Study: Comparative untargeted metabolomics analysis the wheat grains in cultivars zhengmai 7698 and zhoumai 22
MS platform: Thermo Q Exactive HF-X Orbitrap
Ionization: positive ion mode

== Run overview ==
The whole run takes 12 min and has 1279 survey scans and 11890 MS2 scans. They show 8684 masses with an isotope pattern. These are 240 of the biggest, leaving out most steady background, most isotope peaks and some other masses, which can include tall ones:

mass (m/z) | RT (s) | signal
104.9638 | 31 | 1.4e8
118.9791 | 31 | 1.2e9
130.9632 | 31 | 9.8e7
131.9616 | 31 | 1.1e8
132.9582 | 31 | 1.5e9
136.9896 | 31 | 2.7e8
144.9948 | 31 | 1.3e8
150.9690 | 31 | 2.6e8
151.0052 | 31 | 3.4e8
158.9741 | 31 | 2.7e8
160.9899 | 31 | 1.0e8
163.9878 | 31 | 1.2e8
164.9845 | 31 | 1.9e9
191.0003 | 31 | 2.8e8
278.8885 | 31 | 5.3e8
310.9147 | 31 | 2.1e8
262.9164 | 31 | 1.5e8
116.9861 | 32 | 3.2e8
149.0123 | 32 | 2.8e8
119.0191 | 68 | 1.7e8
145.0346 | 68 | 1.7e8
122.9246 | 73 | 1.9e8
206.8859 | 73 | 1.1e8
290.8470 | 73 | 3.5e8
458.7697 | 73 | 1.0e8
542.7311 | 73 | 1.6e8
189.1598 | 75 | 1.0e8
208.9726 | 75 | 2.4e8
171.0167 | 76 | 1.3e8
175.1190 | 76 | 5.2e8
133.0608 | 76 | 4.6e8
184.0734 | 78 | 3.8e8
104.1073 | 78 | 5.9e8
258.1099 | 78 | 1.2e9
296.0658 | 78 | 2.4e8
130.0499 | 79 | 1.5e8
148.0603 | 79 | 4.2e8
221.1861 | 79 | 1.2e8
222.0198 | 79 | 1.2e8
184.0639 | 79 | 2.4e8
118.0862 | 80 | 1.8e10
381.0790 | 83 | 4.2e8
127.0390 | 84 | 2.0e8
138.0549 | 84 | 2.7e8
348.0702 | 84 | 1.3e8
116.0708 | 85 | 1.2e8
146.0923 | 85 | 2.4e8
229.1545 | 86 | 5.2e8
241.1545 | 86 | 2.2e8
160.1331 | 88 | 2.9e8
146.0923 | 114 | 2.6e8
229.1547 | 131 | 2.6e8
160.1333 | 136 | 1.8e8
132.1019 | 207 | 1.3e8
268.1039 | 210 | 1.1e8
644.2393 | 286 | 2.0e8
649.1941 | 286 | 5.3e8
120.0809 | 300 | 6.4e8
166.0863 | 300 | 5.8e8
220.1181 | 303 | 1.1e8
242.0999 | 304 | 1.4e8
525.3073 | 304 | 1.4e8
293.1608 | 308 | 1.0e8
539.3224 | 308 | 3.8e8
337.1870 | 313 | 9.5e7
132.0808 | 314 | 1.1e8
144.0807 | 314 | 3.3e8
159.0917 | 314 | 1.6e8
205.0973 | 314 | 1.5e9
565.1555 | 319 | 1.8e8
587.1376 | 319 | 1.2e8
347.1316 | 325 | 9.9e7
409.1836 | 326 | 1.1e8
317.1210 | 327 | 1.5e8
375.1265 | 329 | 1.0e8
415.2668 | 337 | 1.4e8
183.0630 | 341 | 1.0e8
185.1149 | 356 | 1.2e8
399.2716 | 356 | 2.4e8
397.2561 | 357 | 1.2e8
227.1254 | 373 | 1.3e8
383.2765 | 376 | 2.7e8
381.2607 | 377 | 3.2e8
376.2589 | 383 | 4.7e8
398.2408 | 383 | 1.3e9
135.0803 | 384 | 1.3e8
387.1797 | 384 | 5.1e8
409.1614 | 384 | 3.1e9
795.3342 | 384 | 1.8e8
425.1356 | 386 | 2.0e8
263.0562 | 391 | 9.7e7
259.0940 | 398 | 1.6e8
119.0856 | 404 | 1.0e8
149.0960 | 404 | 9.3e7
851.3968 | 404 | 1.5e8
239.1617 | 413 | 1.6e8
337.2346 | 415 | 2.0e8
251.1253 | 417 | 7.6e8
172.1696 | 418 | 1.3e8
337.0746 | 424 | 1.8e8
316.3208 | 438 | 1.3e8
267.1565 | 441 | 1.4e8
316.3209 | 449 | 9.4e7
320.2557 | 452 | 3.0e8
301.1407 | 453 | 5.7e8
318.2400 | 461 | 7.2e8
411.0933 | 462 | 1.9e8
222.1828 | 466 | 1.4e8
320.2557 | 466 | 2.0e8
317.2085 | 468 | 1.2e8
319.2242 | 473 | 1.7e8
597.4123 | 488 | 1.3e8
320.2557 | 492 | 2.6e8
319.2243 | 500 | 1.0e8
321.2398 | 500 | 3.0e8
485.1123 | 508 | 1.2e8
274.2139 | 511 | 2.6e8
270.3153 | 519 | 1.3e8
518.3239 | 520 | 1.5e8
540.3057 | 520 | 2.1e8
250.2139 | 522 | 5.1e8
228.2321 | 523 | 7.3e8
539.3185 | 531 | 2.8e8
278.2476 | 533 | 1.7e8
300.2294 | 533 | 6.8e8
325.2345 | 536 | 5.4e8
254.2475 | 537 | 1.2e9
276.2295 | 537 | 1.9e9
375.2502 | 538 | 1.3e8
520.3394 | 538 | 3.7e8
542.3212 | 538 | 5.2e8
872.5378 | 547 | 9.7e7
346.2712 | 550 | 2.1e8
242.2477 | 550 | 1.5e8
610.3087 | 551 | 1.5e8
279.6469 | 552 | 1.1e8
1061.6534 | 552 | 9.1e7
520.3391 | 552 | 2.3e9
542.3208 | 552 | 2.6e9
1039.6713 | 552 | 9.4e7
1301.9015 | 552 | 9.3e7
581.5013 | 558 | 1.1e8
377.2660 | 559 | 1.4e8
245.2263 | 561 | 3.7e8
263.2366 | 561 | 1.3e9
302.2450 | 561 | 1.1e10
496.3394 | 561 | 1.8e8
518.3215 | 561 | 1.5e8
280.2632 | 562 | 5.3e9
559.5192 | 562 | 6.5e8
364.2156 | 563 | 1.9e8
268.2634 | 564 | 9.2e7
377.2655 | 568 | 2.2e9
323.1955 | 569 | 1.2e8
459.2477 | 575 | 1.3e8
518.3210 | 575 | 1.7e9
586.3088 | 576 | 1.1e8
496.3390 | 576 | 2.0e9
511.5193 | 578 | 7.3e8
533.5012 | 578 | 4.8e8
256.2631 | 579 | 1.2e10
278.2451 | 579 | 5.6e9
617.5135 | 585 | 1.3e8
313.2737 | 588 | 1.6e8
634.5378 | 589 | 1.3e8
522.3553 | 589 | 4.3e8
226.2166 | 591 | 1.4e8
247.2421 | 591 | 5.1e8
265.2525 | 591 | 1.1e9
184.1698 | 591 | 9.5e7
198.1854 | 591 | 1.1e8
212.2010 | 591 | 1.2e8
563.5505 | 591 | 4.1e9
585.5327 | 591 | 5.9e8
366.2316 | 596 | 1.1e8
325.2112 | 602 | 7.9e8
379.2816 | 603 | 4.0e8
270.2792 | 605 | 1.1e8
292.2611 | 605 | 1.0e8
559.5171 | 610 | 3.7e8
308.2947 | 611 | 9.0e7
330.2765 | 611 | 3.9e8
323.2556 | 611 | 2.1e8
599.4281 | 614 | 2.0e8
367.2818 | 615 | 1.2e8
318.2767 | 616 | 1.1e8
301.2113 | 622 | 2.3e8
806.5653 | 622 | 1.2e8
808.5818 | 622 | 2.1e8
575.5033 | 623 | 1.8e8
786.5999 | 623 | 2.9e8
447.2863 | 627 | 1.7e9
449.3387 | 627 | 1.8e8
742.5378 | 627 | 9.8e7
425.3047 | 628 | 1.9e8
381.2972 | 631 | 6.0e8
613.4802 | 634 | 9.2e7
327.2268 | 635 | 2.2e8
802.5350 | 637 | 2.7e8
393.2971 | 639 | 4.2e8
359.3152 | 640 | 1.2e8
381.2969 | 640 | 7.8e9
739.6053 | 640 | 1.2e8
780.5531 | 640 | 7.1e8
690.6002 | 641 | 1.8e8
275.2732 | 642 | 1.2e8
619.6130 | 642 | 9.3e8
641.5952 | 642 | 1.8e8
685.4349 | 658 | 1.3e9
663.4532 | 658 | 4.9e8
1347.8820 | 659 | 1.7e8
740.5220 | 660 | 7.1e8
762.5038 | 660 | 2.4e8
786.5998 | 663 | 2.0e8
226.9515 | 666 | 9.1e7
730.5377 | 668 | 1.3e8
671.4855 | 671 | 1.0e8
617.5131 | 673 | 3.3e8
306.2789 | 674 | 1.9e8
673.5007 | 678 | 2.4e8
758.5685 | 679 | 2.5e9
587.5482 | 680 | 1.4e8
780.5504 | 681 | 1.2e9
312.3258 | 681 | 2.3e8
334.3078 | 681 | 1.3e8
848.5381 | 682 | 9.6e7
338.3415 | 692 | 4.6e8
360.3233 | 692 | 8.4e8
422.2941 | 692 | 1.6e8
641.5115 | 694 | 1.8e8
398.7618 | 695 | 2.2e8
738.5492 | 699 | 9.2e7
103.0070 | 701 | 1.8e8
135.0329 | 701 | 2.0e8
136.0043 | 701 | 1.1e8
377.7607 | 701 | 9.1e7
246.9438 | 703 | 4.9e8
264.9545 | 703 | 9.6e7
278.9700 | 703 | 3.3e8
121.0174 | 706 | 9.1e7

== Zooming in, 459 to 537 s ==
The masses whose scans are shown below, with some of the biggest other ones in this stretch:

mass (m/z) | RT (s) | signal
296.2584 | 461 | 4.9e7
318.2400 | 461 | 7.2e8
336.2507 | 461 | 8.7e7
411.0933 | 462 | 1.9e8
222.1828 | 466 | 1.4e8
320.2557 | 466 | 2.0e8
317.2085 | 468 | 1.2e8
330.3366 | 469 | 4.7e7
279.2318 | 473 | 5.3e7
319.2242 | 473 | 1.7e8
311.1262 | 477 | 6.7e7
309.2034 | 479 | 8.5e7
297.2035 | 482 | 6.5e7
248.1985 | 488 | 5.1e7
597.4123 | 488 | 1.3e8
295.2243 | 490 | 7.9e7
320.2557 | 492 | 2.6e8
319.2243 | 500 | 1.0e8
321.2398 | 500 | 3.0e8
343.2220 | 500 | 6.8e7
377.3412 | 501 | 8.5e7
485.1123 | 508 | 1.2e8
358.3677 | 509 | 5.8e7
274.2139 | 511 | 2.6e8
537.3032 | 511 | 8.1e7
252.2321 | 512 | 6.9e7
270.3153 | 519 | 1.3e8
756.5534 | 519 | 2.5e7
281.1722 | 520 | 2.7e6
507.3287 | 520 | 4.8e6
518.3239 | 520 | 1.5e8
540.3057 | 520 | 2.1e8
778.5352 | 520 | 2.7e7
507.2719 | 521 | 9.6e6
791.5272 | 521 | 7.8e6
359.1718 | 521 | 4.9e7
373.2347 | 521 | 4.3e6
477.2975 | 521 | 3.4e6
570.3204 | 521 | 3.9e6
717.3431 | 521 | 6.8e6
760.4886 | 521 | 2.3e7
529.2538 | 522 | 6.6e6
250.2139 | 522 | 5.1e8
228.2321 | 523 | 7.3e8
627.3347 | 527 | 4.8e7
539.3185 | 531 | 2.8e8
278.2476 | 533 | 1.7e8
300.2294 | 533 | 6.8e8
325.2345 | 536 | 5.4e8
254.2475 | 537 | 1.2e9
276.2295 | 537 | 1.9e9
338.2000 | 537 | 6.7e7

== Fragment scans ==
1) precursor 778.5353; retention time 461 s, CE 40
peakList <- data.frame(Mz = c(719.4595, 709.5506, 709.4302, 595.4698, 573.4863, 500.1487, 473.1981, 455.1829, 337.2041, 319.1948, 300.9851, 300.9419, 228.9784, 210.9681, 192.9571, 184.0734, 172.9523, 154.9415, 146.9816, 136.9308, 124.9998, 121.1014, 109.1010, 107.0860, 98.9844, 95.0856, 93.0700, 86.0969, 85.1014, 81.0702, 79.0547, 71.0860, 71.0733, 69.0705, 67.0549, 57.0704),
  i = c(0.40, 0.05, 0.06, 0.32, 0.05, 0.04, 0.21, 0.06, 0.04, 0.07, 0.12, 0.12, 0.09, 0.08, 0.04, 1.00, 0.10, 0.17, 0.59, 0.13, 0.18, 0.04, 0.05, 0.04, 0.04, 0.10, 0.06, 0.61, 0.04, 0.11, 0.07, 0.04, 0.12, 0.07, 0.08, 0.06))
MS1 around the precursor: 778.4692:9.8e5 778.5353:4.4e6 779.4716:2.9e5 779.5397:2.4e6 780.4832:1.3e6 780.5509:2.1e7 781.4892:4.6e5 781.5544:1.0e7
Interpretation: Ion formula C42H78NNaO8P+; adduct and structure open. Likely class: Glycerophospholipids.

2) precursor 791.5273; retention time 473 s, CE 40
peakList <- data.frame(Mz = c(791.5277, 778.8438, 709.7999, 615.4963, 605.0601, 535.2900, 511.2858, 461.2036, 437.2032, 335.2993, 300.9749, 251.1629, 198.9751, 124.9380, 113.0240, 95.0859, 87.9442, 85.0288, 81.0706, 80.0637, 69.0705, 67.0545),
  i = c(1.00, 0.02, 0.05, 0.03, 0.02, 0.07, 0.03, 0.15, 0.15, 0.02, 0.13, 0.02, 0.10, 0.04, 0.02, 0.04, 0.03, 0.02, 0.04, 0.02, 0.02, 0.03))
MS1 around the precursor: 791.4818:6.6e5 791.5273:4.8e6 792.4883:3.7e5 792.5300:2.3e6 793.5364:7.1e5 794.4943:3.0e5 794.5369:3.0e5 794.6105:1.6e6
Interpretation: Losses from the precursor: C6H8O6 to 615.4963. Low-mass fragments fit 113.0240 C5H5O3+, 95.0859 C7H11+, 85.0288 C4H5O2+, 81.0706 C6H9+, 67.0545 C5H7+.

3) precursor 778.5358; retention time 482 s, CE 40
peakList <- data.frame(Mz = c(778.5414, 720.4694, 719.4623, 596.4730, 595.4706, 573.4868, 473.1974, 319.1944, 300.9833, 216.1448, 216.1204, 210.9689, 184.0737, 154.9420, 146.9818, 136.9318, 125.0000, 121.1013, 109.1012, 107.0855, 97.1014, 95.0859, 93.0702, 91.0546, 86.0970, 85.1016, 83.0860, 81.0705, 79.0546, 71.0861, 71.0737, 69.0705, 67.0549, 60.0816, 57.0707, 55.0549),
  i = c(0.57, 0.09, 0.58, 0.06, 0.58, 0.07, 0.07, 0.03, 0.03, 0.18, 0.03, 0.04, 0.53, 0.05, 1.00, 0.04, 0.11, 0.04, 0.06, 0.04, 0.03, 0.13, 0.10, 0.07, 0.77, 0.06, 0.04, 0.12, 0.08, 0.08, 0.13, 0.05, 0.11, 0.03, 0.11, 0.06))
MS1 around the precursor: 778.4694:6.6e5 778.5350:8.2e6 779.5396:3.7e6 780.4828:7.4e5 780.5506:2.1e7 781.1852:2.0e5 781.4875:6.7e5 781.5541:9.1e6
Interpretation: Likely formula C42H78NO8P ([M+Na]+, ion C42H78NNaO8P+). Likely class: Glycerophospholipids.

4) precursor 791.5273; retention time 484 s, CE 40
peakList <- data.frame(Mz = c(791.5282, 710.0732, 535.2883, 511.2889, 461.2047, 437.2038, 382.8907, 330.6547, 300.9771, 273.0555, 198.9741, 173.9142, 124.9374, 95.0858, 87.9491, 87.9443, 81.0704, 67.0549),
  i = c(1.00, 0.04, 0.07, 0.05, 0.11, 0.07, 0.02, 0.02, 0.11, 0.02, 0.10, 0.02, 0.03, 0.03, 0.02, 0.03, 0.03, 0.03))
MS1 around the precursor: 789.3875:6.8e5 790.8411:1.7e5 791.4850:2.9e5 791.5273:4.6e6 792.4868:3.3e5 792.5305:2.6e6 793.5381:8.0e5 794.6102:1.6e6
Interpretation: Low-mass fragments fit 95.0858 C7H11+, 81.0704 C6H9+, 67.0549 C5H7+.

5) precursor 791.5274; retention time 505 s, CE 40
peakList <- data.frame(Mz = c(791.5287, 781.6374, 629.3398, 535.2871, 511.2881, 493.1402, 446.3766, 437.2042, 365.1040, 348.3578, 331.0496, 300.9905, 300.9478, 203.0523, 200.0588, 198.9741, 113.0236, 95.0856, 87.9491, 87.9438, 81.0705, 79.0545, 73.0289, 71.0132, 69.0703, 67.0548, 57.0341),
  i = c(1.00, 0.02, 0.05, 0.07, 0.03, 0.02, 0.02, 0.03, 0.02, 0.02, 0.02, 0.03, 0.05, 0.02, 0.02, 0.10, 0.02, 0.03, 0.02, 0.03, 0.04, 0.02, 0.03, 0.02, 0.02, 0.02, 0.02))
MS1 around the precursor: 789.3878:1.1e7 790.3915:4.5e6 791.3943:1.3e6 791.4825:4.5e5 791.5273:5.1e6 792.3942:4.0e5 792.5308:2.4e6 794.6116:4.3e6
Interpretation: Low-mass fragments fit 95.0856 C7H11+, 81.0705 C6H9+, 73.0289 C3H5O2+, 71.0132 C3H3O2+, 69.0703 C5H9+.

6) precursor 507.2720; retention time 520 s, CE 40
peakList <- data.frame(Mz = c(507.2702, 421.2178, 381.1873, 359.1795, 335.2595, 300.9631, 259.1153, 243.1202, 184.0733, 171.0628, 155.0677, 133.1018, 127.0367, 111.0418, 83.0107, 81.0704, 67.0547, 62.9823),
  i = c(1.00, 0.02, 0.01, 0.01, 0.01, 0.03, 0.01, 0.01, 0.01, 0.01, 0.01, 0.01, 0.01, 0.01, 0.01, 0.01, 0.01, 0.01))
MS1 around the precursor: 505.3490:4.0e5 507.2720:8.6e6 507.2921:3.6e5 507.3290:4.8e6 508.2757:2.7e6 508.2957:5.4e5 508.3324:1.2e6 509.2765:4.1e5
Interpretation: Ion formula C24H44O9P+; adduct and structure open. This ion alone may not settle the call.

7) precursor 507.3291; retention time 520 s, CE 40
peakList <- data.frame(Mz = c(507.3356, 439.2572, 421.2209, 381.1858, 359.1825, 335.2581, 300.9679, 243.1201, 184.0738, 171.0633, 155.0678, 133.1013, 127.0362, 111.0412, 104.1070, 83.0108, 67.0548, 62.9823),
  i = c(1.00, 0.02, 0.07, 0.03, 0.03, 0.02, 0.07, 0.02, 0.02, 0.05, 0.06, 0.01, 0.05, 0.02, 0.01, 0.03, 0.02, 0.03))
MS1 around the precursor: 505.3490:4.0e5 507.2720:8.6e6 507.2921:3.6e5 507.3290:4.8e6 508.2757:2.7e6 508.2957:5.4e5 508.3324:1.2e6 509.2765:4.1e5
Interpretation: Tentative composition C27H48NaO7+. The spectrum may be mixed.

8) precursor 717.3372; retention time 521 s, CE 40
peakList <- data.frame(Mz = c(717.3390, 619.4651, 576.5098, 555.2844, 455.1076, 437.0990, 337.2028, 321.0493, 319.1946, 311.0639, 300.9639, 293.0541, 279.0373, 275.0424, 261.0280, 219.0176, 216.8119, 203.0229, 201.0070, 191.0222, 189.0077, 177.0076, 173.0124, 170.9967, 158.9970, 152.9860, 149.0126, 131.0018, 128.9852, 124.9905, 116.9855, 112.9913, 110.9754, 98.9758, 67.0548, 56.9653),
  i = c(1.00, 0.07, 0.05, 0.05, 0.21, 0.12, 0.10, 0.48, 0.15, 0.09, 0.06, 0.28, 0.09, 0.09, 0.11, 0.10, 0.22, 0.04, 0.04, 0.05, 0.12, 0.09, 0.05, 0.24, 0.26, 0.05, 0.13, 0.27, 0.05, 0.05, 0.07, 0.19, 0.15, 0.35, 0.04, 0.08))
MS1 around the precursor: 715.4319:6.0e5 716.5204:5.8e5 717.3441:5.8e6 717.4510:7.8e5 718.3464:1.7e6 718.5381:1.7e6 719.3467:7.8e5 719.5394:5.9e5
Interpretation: Low-mass fragments fit 67.0548 C5H7+.

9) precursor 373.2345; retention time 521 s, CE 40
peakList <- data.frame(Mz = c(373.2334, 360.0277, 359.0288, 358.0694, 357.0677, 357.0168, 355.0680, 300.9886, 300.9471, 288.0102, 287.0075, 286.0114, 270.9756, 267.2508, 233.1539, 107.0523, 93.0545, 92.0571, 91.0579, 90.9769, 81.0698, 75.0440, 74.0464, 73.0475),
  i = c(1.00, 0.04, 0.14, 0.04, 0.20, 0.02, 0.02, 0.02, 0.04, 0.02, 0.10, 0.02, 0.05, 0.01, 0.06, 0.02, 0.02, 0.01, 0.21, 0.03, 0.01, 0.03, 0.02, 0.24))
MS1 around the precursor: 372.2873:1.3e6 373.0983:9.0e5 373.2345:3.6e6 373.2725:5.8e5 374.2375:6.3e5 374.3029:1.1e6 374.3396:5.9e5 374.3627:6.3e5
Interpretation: Reads as calcium adduct ion (CaC15H38N2O4Na+).

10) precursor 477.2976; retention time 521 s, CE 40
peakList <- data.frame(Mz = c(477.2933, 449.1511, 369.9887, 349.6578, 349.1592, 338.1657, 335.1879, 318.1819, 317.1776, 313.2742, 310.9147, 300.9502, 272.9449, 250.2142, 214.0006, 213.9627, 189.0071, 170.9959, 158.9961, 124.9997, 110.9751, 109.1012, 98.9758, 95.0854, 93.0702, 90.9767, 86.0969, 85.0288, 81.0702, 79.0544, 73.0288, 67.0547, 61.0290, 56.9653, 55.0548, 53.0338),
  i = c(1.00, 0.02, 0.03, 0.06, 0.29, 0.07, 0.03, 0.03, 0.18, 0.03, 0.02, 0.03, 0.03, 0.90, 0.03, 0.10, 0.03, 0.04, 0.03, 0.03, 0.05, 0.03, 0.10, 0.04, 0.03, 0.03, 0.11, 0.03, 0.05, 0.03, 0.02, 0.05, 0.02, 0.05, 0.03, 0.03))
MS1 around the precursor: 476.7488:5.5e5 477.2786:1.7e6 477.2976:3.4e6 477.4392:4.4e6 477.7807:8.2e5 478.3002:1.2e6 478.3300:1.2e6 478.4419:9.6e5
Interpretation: Low-mass fragments fit 86.0969 C5H12N+, 81.0702 C6H9+, 67.0547 C5H7+. The spectrum may be mixed.

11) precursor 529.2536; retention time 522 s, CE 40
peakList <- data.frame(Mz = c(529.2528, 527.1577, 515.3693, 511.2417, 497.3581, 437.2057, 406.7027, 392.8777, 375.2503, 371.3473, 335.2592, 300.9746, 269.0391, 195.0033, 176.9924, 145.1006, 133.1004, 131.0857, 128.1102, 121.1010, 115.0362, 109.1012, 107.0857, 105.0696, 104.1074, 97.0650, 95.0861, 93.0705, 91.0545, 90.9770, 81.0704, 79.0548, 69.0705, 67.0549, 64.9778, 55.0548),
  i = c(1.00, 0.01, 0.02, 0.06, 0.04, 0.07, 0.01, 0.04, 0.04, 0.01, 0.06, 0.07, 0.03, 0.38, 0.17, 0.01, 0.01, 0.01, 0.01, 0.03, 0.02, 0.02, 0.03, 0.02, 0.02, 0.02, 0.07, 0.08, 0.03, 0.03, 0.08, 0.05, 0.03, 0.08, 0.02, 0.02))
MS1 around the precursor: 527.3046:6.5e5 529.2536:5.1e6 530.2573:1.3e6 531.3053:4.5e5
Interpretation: Likely the lipid LPG 18:3 (C24H43O9P, [M+Na]+).

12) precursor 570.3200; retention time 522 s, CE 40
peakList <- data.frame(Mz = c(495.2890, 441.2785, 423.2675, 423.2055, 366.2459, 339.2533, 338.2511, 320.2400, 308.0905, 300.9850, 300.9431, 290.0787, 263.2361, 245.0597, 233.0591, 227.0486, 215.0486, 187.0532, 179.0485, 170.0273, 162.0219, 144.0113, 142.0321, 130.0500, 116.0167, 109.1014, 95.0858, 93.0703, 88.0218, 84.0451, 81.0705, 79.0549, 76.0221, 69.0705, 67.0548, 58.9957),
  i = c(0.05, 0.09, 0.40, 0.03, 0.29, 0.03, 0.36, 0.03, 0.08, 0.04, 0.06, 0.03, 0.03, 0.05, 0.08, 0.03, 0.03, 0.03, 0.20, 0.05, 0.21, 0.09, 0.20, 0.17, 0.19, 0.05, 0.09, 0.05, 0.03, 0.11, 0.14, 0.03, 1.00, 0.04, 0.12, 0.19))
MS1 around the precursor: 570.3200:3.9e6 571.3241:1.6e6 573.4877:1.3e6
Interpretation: Likely formula C28H47N3O7S ([M+H]+, ion C28H48N3O7S+).
Structure candidates for C28H47N3O7S [M+H]+, most likely first:
0.13 CCCCCC=CCC=CCCCCCCCC(=O)SCC(NC(=O)CCC(N)C(=O)O)C(=O)NCC(=O)O
0.06 CCCCCC=CCC=CCCCCCCCC(=O)NC(CCC(=O)NC(CS)C(=O)NCC(=O)O)C(=O)O (in silico)
0.81 other

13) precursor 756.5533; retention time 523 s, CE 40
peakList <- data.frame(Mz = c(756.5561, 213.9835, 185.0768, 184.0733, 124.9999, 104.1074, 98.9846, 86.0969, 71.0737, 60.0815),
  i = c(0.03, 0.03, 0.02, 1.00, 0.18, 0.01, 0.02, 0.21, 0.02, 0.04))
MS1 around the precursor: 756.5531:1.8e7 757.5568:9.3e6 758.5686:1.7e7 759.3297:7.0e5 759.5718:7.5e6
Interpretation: This mass peaks at the same time as that of scan 3, and the two masses fit one molecule, C42H78NO8P, as [M+Na]+ there and [M+H]+ here. phosphatidylcholine; PC 34:3; C42H78NO8P; [M+H]+.

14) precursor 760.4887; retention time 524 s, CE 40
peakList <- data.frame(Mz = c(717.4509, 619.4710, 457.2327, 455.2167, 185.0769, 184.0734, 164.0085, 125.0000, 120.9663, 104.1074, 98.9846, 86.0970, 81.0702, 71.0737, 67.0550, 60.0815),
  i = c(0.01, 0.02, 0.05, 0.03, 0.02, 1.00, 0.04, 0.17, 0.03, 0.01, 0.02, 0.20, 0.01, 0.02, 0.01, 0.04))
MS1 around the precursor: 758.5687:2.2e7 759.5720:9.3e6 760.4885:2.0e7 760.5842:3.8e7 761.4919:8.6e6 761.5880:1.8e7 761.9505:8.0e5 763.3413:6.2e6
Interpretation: Tentative composition C41H72NNaO8P+. Likely class: Glycerophospholipids. The spectrum may be mixed.

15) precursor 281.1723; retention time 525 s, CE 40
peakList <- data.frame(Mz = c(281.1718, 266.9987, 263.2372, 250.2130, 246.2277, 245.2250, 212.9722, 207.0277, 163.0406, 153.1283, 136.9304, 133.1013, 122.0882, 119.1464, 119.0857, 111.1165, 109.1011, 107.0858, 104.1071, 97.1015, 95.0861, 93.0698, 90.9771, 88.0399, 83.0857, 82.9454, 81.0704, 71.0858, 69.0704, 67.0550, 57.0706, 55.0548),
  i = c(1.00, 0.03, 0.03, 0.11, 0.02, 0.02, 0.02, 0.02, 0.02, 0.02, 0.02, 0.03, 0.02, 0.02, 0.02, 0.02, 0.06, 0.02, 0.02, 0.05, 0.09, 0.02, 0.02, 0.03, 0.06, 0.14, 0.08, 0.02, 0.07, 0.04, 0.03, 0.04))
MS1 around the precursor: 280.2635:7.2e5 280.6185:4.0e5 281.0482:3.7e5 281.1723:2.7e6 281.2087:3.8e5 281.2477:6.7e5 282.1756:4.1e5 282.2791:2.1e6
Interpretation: Likely formula C14H26O4 ([M+Na]+, ion C14H26NaO4+).

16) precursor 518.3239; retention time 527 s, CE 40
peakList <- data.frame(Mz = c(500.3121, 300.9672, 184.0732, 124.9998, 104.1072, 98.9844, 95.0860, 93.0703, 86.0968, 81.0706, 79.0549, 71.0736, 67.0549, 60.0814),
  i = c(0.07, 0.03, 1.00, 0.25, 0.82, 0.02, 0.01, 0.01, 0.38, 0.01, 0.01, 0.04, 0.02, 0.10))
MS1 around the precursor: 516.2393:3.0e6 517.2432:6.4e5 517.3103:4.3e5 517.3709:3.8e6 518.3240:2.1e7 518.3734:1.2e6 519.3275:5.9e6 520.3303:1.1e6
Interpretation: lysophosphatidylcholine; LPC 18:3; C26H48NO7P; [M+H]+. Double-bond position and branching are not determined.

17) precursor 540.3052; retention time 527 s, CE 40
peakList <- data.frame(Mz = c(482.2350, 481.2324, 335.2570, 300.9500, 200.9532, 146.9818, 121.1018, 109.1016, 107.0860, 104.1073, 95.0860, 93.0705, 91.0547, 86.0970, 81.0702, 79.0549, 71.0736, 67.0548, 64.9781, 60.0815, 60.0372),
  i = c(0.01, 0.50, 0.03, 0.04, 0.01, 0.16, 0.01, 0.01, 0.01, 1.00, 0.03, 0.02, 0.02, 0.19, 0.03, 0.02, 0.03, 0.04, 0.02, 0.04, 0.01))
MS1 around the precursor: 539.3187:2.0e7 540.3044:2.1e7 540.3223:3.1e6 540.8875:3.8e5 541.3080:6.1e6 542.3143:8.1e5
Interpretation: Comes out with scan 16, and the two masses fit one molecule, C26H48NO7P, as [M+H]+ there and [M+Na]+ here. So this ion is probably C26H48NNaO7P+.

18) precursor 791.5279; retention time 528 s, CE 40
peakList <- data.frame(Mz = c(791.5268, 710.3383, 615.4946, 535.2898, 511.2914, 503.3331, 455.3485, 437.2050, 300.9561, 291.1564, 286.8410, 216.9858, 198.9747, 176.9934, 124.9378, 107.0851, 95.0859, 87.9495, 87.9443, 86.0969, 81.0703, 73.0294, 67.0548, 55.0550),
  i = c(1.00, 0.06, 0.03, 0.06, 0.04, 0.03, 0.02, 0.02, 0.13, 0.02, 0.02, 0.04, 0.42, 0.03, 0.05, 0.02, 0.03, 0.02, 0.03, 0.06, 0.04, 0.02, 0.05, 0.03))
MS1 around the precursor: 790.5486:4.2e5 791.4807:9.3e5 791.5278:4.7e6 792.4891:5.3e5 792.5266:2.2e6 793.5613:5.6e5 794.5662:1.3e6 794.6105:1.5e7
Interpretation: Low-mass fragments fit 95.0859 C7H11+, 86.0969 C5H12N+, 81.0703 C6H9+, 67.0548 C5H7+, 55.0550 C4H7+.

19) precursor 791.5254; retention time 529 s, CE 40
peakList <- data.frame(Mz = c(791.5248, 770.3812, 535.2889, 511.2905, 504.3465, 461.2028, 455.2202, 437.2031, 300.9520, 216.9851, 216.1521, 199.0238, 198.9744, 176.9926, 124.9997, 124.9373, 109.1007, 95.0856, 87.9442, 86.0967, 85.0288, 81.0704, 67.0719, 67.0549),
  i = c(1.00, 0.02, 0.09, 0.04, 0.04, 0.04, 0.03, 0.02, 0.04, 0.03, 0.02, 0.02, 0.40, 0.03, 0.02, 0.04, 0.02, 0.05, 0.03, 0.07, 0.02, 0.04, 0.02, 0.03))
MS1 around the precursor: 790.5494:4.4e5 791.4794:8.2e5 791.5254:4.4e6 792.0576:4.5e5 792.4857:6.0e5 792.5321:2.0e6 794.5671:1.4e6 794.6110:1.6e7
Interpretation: Low-mass fragments fit 109.1007 C8H13+, 95.0856 C7H11+, 86.0967 C5H12N+, 81.0704 C6H9+, 67.0549 C5H7+. Often a marker: 86.0967 (leucine or isoleucine immonium); isomers are possible.

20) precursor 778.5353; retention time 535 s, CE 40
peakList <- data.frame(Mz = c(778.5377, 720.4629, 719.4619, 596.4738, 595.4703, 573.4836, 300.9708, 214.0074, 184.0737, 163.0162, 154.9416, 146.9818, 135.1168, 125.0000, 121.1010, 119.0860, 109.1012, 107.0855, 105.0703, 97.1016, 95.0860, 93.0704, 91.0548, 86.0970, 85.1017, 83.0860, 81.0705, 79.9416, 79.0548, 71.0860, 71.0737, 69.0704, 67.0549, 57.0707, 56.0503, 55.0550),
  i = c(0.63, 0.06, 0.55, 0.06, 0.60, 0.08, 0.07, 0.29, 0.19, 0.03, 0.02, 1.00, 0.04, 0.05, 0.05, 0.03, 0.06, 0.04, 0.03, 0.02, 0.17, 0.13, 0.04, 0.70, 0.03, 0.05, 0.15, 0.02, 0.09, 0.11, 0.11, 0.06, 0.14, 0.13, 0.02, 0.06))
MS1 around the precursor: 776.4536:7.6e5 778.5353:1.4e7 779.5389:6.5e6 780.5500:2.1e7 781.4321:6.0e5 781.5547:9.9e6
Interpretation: This mass peaks at the same time as that of scan 13, and together they fit one molecule, C42H78NO8P, as [M+H]+ there and [M+Na]+ here. So this ion is probably C42H78NNaO8P+.

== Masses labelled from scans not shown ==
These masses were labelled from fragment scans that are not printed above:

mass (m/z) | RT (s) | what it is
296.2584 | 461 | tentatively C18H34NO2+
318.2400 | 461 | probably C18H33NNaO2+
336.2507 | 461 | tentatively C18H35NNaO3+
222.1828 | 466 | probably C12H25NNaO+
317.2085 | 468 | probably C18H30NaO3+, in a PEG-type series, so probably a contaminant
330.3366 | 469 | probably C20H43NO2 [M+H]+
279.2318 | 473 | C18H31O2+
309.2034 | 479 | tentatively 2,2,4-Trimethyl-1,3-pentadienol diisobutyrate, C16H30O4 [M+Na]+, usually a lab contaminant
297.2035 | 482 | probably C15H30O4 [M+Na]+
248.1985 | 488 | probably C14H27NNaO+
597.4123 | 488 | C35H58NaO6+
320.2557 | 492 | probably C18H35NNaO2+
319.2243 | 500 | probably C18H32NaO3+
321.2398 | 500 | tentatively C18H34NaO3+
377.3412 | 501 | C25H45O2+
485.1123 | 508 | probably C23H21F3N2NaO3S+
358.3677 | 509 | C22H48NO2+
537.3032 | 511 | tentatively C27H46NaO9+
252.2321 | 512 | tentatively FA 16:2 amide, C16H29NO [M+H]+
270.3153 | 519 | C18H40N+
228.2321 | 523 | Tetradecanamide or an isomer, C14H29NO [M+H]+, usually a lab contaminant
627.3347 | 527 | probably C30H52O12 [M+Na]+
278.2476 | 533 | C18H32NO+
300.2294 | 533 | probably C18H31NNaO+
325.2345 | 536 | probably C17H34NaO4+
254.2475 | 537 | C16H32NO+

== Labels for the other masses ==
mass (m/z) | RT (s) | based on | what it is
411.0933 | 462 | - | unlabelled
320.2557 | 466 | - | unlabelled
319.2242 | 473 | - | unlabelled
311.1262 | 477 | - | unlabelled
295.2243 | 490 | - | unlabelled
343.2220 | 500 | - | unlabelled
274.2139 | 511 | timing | probably [M+Na]+ of the molecule that gives 252.2321 (tentatively FA 16:2 amide)
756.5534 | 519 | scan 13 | PC 34:3, C42H78NO8P [M+H]+
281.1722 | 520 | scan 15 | probably C14H26O4 [M+Na]+
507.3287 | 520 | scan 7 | tentatively C27H48NaO7+ (the spectrum may be mixed)
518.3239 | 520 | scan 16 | LPC 18:3, C26H48NO7P [M+H]+
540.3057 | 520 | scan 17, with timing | probably [M+Na]+ of the molecule that gives 518.3239 (LPC 18:3)
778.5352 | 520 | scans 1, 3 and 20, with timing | probably [M+Na]+ of the molecule that gives 756.5534 (PC 34:3)
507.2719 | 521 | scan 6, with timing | probably [M+H]+ of the molecule that gives 529.2538 (likely LPG 18:3)
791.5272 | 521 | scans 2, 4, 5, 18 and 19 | unlabelled
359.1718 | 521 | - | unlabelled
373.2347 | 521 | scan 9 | probably a calcium adduct ion
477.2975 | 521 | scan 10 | unlabelled
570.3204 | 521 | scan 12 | probably C28H47N3O7S [M+H]+
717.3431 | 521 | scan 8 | unlabelled
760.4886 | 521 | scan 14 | tentatively C41H72NNaO8P+ (the spectrum may be mixed)
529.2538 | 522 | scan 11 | likely LPG 18:3, C24H43O9P [M+Na]+
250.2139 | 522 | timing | probably [M+Na]+ of the molecule that gives 228.2321 (Tetradecanamide or an isomer), usually a lab contaminant
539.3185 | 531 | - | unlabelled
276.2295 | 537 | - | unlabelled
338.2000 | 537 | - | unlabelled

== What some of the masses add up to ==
- At 512 s, 2 masses probably come from one molecule, tentatively FA 16:2 amide (C16H29NO): 252.2321 [M+H]+ and 274.2139 [M+Na]+.
- At 519 s, 2 masses probably come from one molecule, PC 34:3 (C42H78NO8P): 756.5534 [M+H]+ and 778.5352 [M+Na]+.
- At 520 s, 2 masses probably come from one molecule, LPC 18:3 (C26H48NO7P): 518.3239 [M+H]+ and 540.3057 [M+Na]+.
- At 522 s, 2 masses probably come from one molecule, likely LPG 18:3 (C24H43O9P): 529.2538 [M+Na]+ and 507.2719 [M+H]+.
- At 523 s, 2 masses probably come from one molecule, Tetradecanamide or an isomer (C14H29NO), usually a lab contaminant: 228.2321 [M+H]+ and 250.2139 [M+Na]+.